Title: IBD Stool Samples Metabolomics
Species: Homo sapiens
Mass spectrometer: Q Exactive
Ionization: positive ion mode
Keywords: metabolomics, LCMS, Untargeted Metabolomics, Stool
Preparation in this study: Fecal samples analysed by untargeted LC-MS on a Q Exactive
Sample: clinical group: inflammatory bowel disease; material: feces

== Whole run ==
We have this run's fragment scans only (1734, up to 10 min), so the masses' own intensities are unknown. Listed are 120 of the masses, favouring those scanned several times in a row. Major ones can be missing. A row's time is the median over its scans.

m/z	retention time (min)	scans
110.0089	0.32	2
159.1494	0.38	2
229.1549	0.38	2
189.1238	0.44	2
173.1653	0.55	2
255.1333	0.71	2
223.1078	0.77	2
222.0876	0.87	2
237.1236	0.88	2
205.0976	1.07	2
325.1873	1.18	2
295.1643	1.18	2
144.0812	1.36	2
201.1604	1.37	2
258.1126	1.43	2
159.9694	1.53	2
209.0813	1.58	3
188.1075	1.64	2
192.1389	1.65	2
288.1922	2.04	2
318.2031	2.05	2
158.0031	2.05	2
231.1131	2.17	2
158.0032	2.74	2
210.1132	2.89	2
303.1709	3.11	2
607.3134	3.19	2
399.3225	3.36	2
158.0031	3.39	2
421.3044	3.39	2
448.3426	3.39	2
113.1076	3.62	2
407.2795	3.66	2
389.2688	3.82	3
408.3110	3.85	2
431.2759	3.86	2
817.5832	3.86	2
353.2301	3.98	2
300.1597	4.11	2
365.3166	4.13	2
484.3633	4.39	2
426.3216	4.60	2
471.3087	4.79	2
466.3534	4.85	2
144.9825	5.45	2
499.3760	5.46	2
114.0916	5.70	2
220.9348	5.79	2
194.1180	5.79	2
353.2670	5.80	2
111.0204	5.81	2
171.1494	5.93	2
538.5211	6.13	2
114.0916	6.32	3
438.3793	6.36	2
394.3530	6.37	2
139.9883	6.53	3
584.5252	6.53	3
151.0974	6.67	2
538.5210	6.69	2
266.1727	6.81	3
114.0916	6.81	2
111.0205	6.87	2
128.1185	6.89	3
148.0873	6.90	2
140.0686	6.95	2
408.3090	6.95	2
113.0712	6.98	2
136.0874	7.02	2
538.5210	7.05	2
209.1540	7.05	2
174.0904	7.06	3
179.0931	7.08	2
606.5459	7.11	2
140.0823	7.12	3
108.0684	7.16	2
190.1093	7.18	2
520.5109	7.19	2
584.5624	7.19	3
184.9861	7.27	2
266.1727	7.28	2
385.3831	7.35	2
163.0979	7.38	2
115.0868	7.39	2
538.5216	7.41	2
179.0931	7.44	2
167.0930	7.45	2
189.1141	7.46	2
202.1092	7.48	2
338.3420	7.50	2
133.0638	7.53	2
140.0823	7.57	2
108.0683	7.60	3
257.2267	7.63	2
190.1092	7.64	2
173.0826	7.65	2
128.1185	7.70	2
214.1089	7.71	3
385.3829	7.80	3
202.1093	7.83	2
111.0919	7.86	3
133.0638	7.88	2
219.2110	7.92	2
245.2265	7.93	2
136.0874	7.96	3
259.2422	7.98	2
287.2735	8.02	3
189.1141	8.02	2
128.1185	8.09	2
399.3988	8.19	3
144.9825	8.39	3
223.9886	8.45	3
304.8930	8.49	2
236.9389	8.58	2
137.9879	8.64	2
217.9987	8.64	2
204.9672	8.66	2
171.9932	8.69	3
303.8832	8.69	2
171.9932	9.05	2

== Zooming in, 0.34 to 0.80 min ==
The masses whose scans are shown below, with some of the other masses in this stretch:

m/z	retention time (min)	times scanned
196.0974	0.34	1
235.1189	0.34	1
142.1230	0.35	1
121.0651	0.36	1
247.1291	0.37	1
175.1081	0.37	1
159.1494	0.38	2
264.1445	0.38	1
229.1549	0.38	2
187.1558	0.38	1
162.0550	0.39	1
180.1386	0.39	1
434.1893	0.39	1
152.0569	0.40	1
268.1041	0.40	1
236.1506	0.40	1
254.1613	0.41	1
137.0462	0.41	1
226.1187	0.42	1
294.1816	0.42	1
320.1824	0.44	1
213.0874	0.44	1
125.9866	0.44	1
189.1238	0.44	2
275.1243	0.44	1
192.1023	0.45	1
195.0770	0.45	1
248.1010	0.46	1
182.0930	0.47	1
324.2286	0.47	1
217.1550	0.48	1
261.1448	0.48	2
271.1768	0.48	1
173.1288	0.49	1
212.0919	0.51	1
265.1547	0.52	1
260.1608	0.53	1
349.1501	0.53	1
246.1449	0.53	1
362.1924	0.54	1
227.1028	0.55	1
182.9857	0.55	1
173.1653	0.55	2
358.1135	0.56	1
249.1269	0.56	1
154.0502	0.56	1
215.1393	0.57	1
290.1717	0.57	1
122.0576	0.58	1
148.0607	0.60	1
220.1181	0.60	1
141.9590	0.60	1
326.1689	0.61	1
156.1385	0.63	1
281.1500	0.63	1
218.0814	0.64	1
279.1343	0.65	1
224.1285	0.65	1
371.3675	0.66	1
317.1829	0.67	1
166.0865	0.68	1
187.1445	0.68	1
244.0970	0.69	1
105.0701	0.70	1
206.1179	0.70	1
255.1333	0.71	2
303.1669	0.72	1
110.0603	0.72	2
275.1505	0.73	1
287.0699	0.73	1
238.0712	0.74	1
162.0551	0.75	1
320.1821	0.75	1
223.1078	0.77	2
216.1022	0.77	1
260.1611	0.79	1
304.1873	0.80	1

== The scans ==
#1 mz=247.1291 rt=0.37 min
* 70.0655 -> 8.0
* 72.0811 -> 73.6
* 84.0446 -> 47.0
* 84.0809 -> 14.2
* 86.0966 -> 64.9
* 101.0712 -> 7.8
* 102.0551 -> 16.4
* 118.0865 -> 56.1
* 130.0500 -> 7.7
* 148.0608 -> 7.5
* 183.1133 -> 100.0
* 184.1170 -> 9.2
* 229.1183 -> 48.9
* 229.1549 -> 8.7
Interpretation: Mass differences fit H2O to 229.1183, CH2O2 + H2O to 183.1133, C5H7NO3 to 118.0865. Peaks explained: 183.1133 C9H15N2O2+, 72.0811 C4H10N+. Tentatively H-glu-val-oh, CC(C)C(NC(=O)C(N)CCC(=O)O)C(=O)O or a related isomer (C10H18N2O5, [M+H]+). Estimated probability 0.62. Class: Carboxylic acids and derivatives.

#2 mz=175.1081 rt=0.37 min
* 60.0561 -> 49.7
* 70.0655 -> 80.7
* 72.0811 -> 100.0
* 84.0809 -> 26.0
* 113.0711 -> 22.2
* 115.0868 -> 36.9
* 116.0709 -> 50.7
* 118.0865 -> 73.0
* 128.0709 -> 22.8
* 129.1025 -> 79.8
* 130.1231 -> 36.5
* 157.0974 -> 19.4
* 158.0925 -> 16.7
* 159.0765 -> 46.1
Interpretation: Mass differences fit H2O to 157.0974, CH2O2 to 129.1025, C2H4O2 to 115.0868. Assigned product ions: 129.1025 C6H13N2O+, 72.0811 C4H10N+, 70.0655 C4H8N+. Tentatively Gly-Val, CC(C)C(NC(=O)CN)C(=O)O or a related isomer (C7H14N2O3, [M+H]+). Estimated probability 0.57. Class: Carboxylic acids and derivatives.
Possible structures for C7H14N2O3 [M+H]+ (probability): Gly-Val, CC(C)C(NC(=O)CN)C(=O)O 0.43; none of these 0.57

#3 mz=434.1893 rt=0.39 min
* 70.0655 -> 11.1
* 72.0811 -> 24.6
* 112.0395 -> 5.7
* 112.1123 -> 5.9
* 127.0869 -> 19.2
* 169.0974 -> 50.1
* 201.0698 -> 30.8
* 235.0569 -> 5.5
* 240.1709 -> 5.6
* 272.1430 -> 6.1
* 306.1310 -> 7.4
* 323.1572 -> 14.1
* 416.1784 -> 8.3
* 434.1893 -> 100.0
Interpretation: Mass differences fit H2O to 416.1784. Peaks explained: 169.0974 C8H13N2O2+, 72.0811 C4H10N+. C17H32N5O4S2+; most likely C17H31N5O4S2 as [M+H]+. No structure assigned. Estimated probability 0.87. Class: Carboxylic acids and derivatives.

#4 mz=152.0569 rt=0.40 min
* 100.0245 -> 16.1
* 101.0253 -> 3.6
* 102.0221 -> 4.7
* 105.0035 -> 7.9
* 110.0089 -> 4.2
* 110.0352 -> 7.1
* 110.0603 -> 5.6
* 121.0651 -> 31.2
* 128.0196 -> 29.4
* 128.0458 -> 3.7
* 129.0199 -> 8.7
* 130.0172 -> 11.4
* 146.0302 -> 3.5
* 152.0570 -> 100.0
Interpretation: Mass differences fit C3H6 to 110.0089. Composition C5H6N5O+; not identified further.

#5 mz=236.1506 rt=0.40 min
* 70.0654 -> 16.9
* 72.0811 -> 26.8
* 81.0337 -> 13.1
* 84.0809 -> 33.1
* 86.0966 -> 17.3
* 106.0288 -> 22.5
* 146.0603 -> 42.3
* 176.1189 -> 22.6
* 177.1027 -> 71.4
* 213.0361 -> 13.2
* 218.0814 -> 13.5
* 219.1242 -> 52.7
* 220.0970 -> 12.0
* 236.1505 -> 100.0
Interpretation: Mass differences fit NH3 to 219.1242. Peaks explained: 219.1242 C11H15N4O+, 177.1027 C10H13N2O+, 176.1189 C10H14N3+, 146.0603 C9H8NO+, 84.0809 C5H10N+, 72.0811 C4H10N+. Best ion formula, uncertain: C11H18N5O+. Estimated probability 0.58.
Possible structures for C11H17N5O [M+H]+ (probability): N-[4-(diaminomethylideneamino)butyl]pyridine-3-carboxamide, NC(N)=NCCCCNC(=O)c1cccnc1 0.39; N-[4-(diaminomethylideneamino)butyl]pyridine-2-carboxamide, N=C(N)NCCCCNC(=O)c1ccccn1 (in silico) 0.03; none of these 0.58

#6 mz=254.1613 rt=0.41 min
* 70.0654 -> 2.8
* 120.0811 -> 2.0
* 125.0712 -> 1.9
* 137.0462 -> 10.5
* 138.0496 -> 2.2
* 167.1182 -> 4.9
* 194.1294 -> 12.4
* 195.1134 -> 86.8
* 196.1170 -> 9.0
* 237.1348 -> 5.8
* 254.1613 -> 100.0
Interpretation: Tentatively Verpacamide A, NC(N)=NCCCC1NC(=O)C2CCCN2C1=O or a related isomer (C11H19N5O2, [M+H]+). Estimated probability 0.59. Class: Carboxylic acids and derivatives.

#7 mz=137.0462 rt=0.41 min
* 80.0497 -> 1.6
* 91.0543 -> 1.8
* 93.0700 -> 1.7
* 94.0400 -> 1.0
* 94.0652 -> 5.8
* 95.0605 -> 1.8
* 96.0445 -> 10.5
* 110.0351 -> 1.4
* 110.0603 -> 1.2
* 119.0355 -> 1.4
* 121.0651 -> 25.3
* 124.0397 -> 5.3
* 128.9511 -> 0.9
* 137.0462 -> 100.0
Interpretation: Fragments: 119.0355 C5H3N4+, 110.0351 C4H4N3O+, 94.0400 C4H4N3+. C5H5N4O+; most likely C5H4N4O as [M+H]+. No structure assigned.

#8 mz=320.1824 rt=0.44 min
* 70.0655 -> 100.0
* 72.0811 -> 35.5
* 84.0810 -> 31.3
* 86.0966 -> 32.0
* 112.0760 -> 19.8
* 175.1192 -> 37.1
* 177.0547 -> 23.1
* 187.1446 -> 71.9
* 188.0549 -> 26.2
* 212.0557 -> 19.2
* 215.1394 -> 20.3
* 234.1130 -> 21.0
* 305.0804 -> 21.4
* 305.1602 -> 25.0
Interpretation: C13H26N3O6+; most likely C13H25N3O6 as [M+H]+. No structure assigned. This scan alone may not settle the call. Estimated probability 0.90.

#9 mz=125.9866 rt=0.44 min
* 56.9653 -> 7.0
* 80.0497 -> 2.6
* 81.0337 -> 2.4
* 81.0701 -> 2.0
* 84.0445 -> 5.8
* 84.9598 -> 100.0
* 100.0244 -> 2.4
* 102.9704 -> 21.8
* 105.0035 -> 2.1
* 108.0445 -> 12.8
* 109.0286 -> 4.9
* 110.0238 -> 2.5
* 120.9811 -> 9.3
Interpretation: Likely calcium adduct ion: CaC3H4NO2+. Estimated probability 0.65.

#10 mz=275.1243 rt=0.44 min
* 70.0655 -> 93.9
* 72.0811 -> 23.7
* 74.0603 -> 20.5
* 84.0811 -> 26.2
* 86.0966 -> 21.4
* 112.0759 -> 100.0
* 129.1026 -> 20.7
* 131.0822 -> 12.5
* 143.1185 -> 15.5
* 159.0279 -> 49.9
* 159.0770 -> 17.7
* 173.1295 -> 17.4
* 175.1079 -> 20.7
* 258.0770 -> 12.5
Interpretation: C11H19N2O6+; most likely C11H18N2O6 as [M+H]+. No structure assigned. Estimated probability 0.85. Class: Carboxylic acids and derivatives. This scan alone may not settle the call.
Possible structures for C11H18N2O6 [M+H]+ (probability): CC(=O)NCCCC(NC(=O)CCC(=O)O)C(=O)O (in silico) 0.15; CC(=O)NC(CCCNC(=O)CCC(=O)O)C(=O)O (in silico) 0.04; none of these 0.81

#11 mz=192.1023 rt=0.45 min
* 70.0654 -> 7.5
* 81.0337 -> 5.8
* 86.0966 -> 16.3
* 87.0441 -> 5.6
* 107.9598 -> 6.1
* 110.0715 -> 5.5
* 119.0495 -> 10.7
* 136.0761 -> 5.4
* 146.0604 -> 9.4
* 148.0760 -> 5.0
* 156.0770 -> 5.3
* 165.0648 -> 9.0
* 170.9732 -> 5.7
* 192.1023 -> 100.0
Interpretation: Mass differences fit C2H6O to 146.0604. Fragments: 146.0604 C9H8NO+, 119.0495 C8H7O+. Composition C11H14NO2+; not identified further. Estimated probability 0.97.

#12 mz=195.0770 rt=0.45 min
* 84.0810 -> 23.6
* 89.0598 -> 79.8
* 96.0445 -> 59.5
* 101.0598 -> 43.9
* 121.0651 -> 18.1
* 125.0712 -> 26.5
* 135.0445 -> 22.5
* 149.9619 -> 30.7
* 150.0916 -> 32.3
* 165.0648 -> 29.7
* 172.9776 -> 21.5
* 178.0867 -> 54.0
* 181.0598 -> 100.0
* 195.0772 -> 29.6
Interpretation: Best ion formula, uncertain: C9H11N2O3+. This scan alone may not settle the call.

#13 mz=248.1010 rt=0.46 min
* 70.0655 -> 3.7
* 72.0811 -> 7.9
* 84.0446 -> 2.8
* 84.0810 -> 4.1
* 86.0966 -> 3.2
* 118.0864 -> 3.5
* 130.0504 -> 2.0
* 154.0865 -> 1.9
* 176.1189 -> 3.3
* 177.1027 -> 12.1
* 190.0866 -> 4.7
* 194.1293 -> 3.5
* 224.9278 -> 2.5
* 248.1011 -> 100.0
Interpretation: C10H15N3NaO3+; most likely C10H15N3O3 as [M+Na]+. No structure assigned. Estimated probability 0.83. Class: Carboxylic acids and derivatives. Another ion of the same compound would help confirm this.

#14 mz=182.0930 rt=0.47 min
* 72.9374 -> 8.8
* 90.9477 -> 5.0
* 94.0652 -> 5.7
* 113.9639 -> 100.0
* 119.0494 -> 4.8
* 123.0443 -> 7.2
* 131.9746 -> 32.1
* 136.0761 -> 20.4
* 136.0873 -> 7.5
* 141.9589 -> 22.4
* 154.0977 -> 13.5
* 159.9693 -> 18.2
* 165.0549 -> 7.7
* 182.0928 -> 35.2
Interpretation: Mass differences fit CO to 154.0977. Best ion formula, uncertain: C8H12N3O2+. The call may need more than this one scan. Some main peaks are unassigned, so the spectrum may be mixed.

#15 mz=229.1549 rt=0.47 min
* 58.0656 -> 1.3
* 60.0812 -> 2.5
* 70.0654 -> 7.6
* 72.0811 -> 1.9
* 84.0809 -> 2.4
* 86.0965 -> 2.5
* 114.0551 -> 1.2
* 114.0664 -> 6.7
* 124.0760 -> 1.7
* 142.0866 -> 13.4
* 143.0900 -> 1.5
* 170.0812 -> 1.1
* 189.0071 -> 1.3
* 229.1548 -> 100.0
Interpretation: Assigned ions: 142.0866 C7H12NO2+, 70.0654 C4H8N+, 60.0812 C3H10N+. [M]+ of C11H21N2O3; best candidate, uncertain: Tmap, CC(C(=O)N1CCCC1C(=O)[O-])[N+](C)(C)C. Estimated probability 0.63. Class: Carboxylic acids and derivatives.
Possible structures for C11H20N2O3 [M]+ (probability): Tmap, CC(C(=O)N1CCCC1C(=O)[O-])[N+](C)(C)C 0.63; none of these 0.37

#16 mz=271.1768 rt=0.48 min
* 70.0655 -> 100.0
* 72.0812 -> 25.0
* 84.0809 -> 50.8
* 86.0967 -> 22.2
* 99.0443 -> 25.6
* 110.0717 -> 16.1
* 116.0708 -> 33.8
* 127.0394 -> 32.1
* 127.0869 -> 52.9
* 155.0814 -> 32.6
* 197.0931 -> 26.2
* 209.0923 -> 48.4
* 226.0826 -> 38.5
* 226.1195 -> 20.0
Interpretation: Mass differences fit C2H7N to 226.1195. By mass alone: 155.0814 C7H11N2O2+, 127.0869 C6H11N2O+, 116.0708 C5H10NO2+, 84.0809 C5H10N+, 70.0655 C4H8N+. Ranked ion formulas (unconfirmed): C12H23N4O3+ 0.30. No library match.

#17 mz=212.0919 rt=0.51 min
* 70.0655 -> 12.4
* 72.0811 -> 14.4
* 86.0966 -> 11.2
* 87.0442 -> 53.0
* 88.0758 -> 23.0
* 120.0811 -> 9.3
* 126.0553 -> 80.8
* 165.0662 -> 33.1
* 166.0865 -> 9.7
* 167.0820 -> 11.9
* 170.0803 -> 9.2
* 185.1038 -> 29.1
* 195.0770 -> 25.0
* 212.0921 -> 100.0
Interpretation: Mass differences fit C2H2O to 170.0803, CH2O2 to 166.0865. Assigned product ions: 126.0553 C6H8NO2+, 88.0758 C4H10NO+, 87.0442 C4H7O2+. C10H14NO4+; most likely C10H13NO4 as [M+H]+. No structure assigned. Estimated probability 0.80.

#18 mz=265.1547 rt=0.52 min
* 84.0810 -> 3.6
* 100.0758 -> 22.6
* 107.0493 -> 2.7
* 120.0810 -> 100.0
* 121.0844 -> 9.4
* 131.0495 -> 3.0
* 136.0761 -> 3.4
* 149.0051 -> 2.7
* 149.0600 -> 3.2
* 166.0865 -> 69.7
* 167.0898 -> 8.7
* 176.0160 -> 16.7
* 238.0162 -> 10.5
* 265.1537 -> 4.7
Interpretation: Assigned ions: 166.0865 C9H12NO2+, 120.0810 C8H10N+, 100.0758 C5H10NO+. Tentatively 2-(5-aminopentanoylamino)-3-phenylpropanoic acid, NCCCCC(=O)NC(Cc1ccccc1)C(=O)O or a related isomer (C14H20N2O3, [M+H]+). Estimated probability 0.51. Class: Carboxylic acids and derivatives.
Possible structures for C14H20N2O3 [M+H]+ (probability): 2-(5-aminopentanoylamino)-3-phenylpropanoic acid, NCCCCC(=O)NC(Cc1ccccc1)C(=O)O 0.24; 2-(4-aminopentanoylamino)-3-phenylpropanoic acid, CC(N)CCC(=O)NC(Cc1ccccc1)C(=O)O 0.11; 2-[(4-amino-2-methylbutanoyl)amino]-3-phenylpropanoic acid, CC(CCN)C(=O)NC(Cc1ccccc1)C(=O)O 0.04; none of these 0.61

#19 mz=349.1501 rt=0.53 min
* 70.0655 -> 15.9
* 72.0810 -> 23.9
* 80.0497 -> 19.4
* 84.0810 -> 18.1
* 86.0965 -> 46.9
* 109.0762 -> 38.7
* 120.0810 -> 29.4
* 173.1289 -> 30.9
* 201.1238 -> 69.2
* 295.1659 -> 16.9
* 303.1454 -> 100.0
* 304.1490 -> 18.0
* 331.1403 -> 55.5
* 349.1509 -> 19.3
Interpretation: Mass differences fit H2O to 331.1403, CH2O2 to 303.1454. By mass alone: 173.1289 C8H17N2O2+, 120.0810 C8H10N+, 109.0762 C6H9N2+, 86.0965 C5H12N+, 72.0810 C4H10N+. Ranked ion formulas (unconfirmed): C16H21N4O5+ 0.49. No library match.

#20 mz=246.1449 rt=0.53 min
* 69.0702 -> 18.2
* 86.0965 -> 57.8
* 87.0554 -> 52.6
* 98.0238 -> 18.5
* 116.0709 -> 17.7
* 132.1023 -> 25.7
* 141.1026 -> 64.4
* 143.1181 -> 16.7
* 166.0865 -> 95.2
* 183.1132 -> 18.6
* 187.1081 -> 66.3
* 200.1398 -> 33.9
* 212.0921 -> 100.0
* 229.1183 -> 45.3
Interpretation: Mass differences fit NH3 to 229.1183, CH2O2 to 200.1398. C10H20N3O4+; most likely C10H19N3O4 as [M+H]+. No structure assigned. Estimated probability 0.97. Class: Carboxylic acids and derivatives.
Possible structures for C10H19N3O4 [M+H]+ (probability): Asparaginyl-Isoleucine, CCC(C)C(NC(=O)C(N)CC(N)=O)C(=O)O 0.18; Asn-Leu, CC(C)CC(NC(=O)C(N)CC(N)=O)C(=O)O 0.04; none of these 0.78

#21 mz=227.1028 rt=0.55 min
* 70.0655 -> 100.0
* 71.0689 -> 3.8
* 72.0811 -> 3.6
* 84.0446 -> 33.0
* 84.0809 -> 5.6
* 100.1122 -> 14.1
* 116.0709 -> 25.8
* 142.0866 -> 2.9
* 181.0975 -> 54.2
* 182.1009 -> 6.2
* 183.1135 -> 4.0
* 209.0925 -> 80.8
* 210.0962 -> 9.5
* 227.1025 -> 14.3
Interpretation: Mass differences fit H2O to 209.0925, CH2O2 to 181.0975. Peaks explained: 209.0925 C10H13N2O3+, 70.0655 C4H8N+. [M+H]+ of C10H14N2O4; probably Cyclo(Pro-Glu), O=C(O)CCC1NC(=O)C2CCCN2C1=O or a near isomer. Estimated probability 0.72. Class: Carboxylic acids and derivatives.

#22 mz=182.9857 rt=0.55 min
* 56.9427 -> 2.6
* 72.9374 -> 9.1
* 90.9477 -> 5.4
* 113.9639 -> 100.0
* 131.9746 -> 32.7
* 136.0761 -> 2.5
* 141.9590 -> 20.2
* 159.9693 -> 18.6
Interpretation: Reads as inorganic or metal-containing ion. Estimated probability 0.80.

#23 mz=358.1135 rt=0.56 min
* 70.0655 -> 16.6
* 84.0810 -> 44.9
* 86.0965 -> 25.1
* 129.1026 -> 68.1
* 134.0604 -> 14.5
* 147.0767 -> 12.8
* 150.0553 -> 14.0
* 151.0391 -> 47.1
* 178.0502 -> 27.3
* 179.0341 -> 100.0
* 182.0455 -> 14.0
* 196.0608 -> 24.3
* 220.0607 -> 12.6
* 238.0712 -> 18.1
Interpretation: Peaks explained: 179.0341 C9H7O4+, 151.0391 C8H7O3+. Composition C15H20NO9+; not identified further. Estimated probability 1.00. Class: Carboxylic acids and derivatives.

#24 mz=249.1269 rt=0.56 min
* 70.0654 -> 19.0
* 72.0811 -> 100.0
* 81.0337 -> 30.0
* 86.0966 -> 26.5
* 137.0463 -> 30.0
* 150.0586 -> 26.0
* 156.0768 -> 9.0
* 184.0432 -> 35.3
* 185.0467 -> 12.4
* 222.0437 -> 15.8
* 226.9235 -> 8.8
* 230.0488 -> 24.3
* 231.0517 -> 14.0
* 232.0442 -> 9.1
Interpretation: Tentatively met-val, CSCCC(N)C(=O)NC(C(=O)O)C(C)C or a related isomer (C10H20N2O3S, [M+H]+). Estimated probability 0.63. Class: Carboxylic acids and derivatives. This scan alone may not settle the call.

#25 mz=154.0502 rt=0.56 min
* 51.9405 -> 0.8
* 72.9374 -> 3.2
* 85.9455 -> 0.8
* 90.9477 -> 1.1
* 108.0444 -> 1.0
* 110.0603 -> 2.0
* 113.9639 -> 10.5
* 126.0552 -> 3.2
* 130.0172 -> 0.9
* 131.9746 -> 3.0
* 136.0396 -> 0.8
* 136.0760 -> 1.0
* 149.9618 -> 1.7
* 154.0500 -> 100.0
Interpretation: Mass differences fit CO to 126.0552, CO2 to 110.0603. Peaks explained: 126.0552 C6H8NO2+, 110.0603 C6H8NO+, 108.0444 C6H6NO+. Best ion formula, uncertain: C7H8NO3+.

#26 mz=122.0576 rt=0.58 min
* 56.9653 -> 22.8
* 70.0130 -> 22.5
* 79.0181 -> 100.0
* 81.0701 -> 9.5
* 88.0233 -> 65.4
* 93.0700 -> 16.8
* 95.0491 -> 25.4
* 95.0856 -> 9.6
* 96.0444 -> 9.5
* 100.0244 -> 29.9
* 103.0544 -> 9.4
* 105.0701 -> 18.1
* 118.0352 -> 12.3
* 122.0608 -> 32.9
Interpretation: Assigned ions: 96.0444 C5H6NO+, 95.0491 C6H7O+, 79.0181 C5H3O+. Best ion formula, uncertain: C7H8NO+.

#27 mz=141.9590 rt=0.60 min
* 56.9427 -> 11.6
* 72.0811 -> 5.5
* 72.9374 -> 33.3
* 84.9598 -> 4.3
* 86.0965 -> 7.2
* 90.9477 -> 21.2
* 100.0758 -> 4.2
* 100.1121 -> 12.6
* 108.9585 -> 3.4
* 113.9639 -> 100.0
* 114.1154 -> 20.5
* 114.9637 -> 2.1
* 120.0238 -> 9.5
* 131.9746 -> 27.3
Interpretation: Reads as inorganic or metal-containing ion. Estimated probability 0.80.

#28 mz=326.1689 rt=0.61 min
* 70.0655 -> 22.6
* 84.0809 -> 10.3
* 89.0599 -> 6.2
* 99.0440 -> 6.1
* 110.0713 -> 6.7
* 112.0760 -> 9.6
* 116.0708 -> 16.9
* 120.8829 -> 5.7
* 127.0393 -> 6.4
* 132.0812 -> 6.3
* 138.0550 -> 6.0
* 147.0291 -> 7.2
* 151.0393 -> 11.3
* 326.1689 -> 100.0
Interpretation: C13H25N3NaO5+; most likely C13H25N3O5 as [M+Na]+. No structure assigned. Another ion of the same compound would help confirm this. Estimated probability 0.93.

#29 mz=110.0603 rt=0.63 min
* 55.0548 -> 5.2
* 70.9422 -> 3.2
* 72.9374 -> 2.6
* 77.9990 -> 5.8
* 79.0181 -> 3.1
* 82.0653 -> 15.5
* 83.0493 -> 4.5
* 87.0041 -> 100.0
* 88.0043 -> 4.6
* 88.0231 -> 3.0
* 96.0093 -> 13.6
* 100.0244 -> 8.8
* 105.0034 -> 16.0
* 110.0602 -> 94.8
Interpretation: Mass differences fit CO to 82.0653. Best ion formula, uncertain: C6H8NO+. This scan alone may not settle the call. Some main peaks are unassigned, so the spectrum may be mixed.

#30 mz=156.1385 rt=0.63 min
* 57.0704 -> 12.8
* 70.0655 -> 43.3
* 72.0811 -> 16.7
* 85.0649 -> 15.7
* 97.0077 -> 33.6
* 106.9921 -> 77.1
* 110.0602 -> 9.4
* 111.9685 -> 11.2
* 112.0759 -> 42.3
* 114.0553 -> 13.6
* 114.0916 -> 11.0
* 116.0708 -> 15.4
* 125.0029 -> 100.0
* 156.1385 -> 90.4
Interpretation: Mass differences fit C3H6 to 114.0916. Fragments: 112.0759 C6H10NO+, 72.0811 C4H10N+, 70.0655 C4H8N+. Best ion formula, uncertain: C9H18NO+. Some main peaks are unassigned, so the spectrum may be mixed.

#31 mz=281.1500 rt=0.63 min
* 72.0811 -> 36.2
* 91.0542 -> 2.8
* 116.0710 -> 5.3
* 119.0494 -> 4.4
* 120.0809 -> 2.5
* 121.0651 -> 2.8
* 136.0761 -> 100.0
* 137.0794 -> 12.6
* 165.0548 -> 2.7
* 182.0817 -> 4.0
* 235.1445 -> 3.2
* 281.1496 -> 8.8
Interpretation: Tentatively Val-Tyr, CC(C)C(N)C(=O)NC(Cc1ccc(O)cc1)C(=O)O or a related isomer (C14H20N2O4, [M+H]+). Estimated probability 0.69. Class: Carboxylic acids and derivatives.
Possible structures for C14H20N2O4 [M+H]+ (probability): Val-Tyr, CC(C)C(N)C(=O)NC(Cc1ccc(O)cc1)C(=O)O 0.22; Tyrosyl-Valine, CC(C)C(NC(=O)C(N)Cc1ccc(O)cc1)C(=O)O 0.05; none of these 0.73

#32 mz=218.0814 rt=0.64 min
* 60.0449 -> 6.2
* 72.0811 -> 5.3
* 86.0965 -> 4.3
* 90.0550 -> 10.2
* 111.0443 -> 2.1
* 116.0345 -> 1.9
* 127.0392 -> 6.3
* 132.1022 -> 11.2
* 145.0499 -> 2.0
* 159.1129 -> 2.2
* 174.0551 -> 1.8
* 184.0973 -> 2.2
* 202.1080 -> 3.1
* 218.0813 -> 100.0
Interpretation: Best ion formula, uncertain: C12H12NO3+. Another ion of the same compound would help confirm this.

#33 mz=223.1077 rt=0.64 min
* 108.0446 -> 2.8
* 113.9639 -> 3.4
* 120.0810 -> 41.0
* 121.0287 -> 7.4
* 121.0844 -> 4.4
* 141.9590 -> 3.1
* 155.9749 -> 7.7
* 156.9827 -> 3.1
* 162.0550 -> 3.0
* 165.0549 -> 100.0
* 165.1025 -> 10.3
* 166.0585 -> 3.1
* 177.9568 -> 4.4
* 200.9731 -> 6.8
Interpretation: Peaks explained: 165.0549 C9H9O3+, 120.0810 C8H10N+. C11H15N2O3+; most likely C11H14N2O3 as [M+H]+. No structure assigned. Estimated probability 0.82. Class: Carboxylic acids and derivatives.

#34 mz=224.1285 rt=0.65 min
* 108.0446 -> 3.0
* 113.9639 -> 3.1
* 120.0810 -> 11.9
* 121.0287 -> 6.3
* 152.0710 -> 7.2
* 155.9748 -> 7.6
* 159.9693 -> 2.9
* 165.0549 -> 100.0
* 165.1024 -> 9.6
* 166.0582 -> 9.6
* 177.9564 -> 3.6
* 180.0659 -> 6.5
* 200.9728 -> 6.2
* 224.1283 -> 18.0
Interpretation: Mass differences fit C3H9N to 165.0549. Assigned ions: 180.0659 C9H10NO3+, 165.0549 C9H9O3+, 152.0710 C8H10NO2+, 121.0287 C7H5O2+, 120.0810 C8H10N+. C12H18NO3+; most likely C12H18NO3 as [M]+. No structure assigned. Estimated probability 0.73.
Possible structures for C12H18NO3 [M]+ (probability): 4-Hydroxybenzoylcholine, C[N+](C)(C)CCOC(=O)c1ccc(O)cc1 0.29; none of these 0.71

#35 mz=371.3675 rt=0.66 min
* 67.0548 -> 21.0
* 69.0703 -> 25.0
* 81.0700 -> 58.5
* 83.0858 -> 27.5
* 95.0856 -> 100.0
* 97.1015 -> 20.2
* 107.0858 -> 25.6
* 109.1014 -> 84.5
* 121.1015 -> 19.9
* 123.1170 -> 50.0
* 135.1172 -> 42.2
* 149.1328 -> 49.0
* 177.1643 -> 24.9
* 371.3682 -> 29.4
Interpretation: By mass alone: 149.1328 C11H17+, 123.1170 C9H15+, 109.1014 C8H13+, 95.0856 C7H11+, 81.0700 C6H9+. Formula: undetermined. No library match.

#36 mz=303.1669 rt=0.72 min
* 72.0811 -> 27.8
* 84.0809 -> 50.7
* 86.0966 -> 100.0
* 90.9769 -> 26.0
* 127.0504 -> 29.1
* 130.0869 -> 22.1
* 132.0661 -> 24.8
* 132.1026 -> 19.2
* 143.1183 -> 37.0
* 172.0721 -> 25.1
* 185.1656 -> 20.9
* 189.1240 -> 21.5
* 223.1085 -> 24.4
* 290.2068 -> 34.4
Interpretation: Assigned ions: 143.1183 C7H15N2O+, 86.0966 C5H12N+, 84.0809 C5H10N+. C12H23N4O5+; most likely C12H22N4O5 as [M+H]+. No structure assigned. Estimated probability 0.95.

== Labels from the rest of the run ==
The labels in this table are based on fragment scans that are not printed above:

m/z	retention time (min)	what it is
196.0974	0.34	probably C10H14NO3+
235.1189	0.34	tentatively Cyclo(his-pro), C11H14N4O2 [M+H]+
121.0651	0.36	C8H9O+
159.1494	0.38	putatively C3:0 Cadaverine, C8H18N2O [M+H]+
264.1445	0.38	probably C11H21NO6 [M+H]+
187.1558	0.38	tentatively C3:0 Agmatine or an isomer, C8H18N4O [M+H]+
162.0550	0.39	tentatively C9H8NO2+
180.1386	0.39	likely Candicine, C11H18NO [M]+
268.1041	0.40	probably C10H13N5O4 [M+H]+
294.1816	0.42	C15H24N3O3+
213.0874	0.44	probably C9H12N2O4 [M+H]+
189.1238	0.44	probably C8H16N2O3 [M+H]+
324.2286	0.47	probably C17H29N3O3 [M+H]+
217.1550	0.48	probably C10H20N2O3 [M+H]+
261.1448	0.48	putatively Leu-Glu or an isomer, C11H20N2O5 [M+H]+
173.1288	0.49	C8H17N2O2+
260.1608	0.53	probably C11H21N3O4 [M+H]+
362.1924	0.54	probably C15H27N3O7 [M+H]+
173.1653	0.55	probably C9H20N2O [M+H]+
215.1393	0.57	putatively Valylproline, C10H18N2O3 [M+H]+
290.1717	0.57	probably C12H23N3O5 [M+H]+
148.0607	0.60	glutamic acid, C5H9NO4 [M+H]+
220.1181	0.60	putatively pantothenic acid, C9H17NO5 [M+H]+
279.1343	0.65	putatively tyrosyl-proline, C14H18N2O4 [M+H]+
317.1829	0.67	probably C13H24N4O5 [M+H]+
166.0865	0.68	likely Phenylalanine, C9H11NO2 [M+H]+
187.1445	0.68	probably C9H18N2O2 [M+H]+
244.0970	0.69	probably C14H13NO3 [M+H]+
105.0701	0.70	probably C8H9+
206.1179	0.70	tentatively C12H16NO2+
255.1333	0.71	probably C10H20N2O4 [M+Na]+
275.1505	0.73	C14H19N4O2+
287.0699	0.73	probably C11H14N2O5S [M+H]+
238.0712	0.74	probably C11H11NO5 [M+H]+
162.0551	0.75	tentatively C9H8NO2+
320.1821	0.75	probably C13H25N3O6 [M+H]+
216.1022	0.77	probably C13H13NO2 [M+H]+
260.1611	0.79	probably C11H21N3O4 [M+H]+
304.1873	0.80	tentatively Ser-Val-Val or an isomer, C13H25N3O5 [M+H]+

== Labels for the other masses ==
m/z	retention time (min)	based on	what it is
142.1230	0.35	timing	probably [M+H-NH3]+ of the molecule that gives 159.1494 (putatively C3:0 Cadaverine)
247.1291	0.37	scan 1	tentatively H-glu-val-oh or an isomer, C10H18N2O5 [M+H]+
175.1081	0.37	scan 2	tentatively Gly-Val or an isomer, C7H14N2O3 [M+H]+
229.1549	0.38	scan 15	tentatively Tmap, C11H21N2O3 [M]+
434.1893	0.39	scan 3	probably C17H31N5O4S2 [M+H]+
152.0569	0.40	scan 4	probably C5H6N5O+
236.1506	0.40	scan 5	tentatively C11H18N5O+
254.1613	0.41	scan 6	tentatively Verpacamide A or an isomer, C11H19N5O2 [M+H]+
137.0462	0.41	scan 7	probably C5H4N4O [M+H]+
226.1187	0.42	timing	probably [M+H]+ of the molecule that gives 248.1010 (C10H15N3O3)
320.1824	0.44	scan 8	probably C13H25N3O6 [M+H]+
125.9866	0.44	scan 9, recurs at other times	probably a calcium adduct ion (perhaps background, or a peak's tail)
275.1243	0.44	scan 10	probably C11H18N2O6 [M+H]+
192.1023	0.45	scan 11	C11H14NO2+
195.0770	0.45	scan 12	tentatively C9H11N2O3+
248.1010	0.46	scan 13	probably C10H15N3O3 [M+Na]+
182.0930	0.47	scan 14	tentatively C8H12N3O2+ (the spectrum may be mixed)
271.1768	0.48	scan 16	unknown
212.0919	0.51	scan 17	probably C10H13NO4 [M+H]+
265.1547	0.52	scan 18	tentatively 2-(5-aminopentanoylamino)-3-phenylpropanoic acid or an isomer, C14H20N2O3 [M+H]+
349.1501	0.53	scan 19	unknown
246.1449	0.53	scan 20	probably C10H19N3O4 [M+H]+
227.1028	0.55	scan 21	likely Cyclo(Pro-Glu) or an isomer, C10H14N2O4 [M+H]+
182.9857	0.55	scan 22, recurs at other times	probably an inorganic or metal-containing ion (perhaps background, or a peak's tail)
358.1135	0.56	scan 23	C15H20NO9+
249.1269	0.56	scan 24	tentatively met-val or an isomer, C10H20N2O3S [M+H]+
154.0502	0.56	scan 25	tentatively C7H8NO3+
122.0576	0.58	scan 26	tentatively C7H8NO+
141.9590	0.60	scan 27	probably an inorganic or metal-containing ion
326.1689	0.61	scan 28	probably C13H25N3O5 [M+Na]+
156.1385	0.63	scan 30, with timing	probably [M+H-NH3]+ of the molecule that gives 173.1653 (C9H20N2O)
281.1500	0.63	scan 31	tentatively Val-Tyr or an isomer, C14H20N2O4 [M+H]+
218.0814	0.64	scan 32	tentatively C12H12NO3+
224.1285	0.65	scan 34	probably C12H18NO3 [M]+
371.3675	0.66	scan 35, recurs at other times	unknown (perhaps background, or a peak's tail)
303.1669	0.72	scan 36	probably C12H22N4O5 [M+H]+
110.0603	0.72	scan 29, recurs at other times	tentatively C6H8NO+ (the spectrum may be mixed) (perhaps background, or a peak's tail)
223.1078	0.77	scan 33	probably C11H14N2O3 [M+H]+

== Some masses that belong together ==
- At 0.38 min, 2 masses probably come from one molecule, putatively C3:0 Cadaverine (C8H18N2O): 159.1494 [M+H]+ and 142.1230 [M+H-NH3]+.
- At 0.46 min, 2 masses probably come from one molecule, C10H15N3O3: 248.1010 [M+Na]+ and 226.1187 [M+H]+.
- At 0.55 min, 2 masses probably come from one molecule, C9H20N2O: 173.1653 [M+H]+ and 156.1385 [M+H-NH3]+.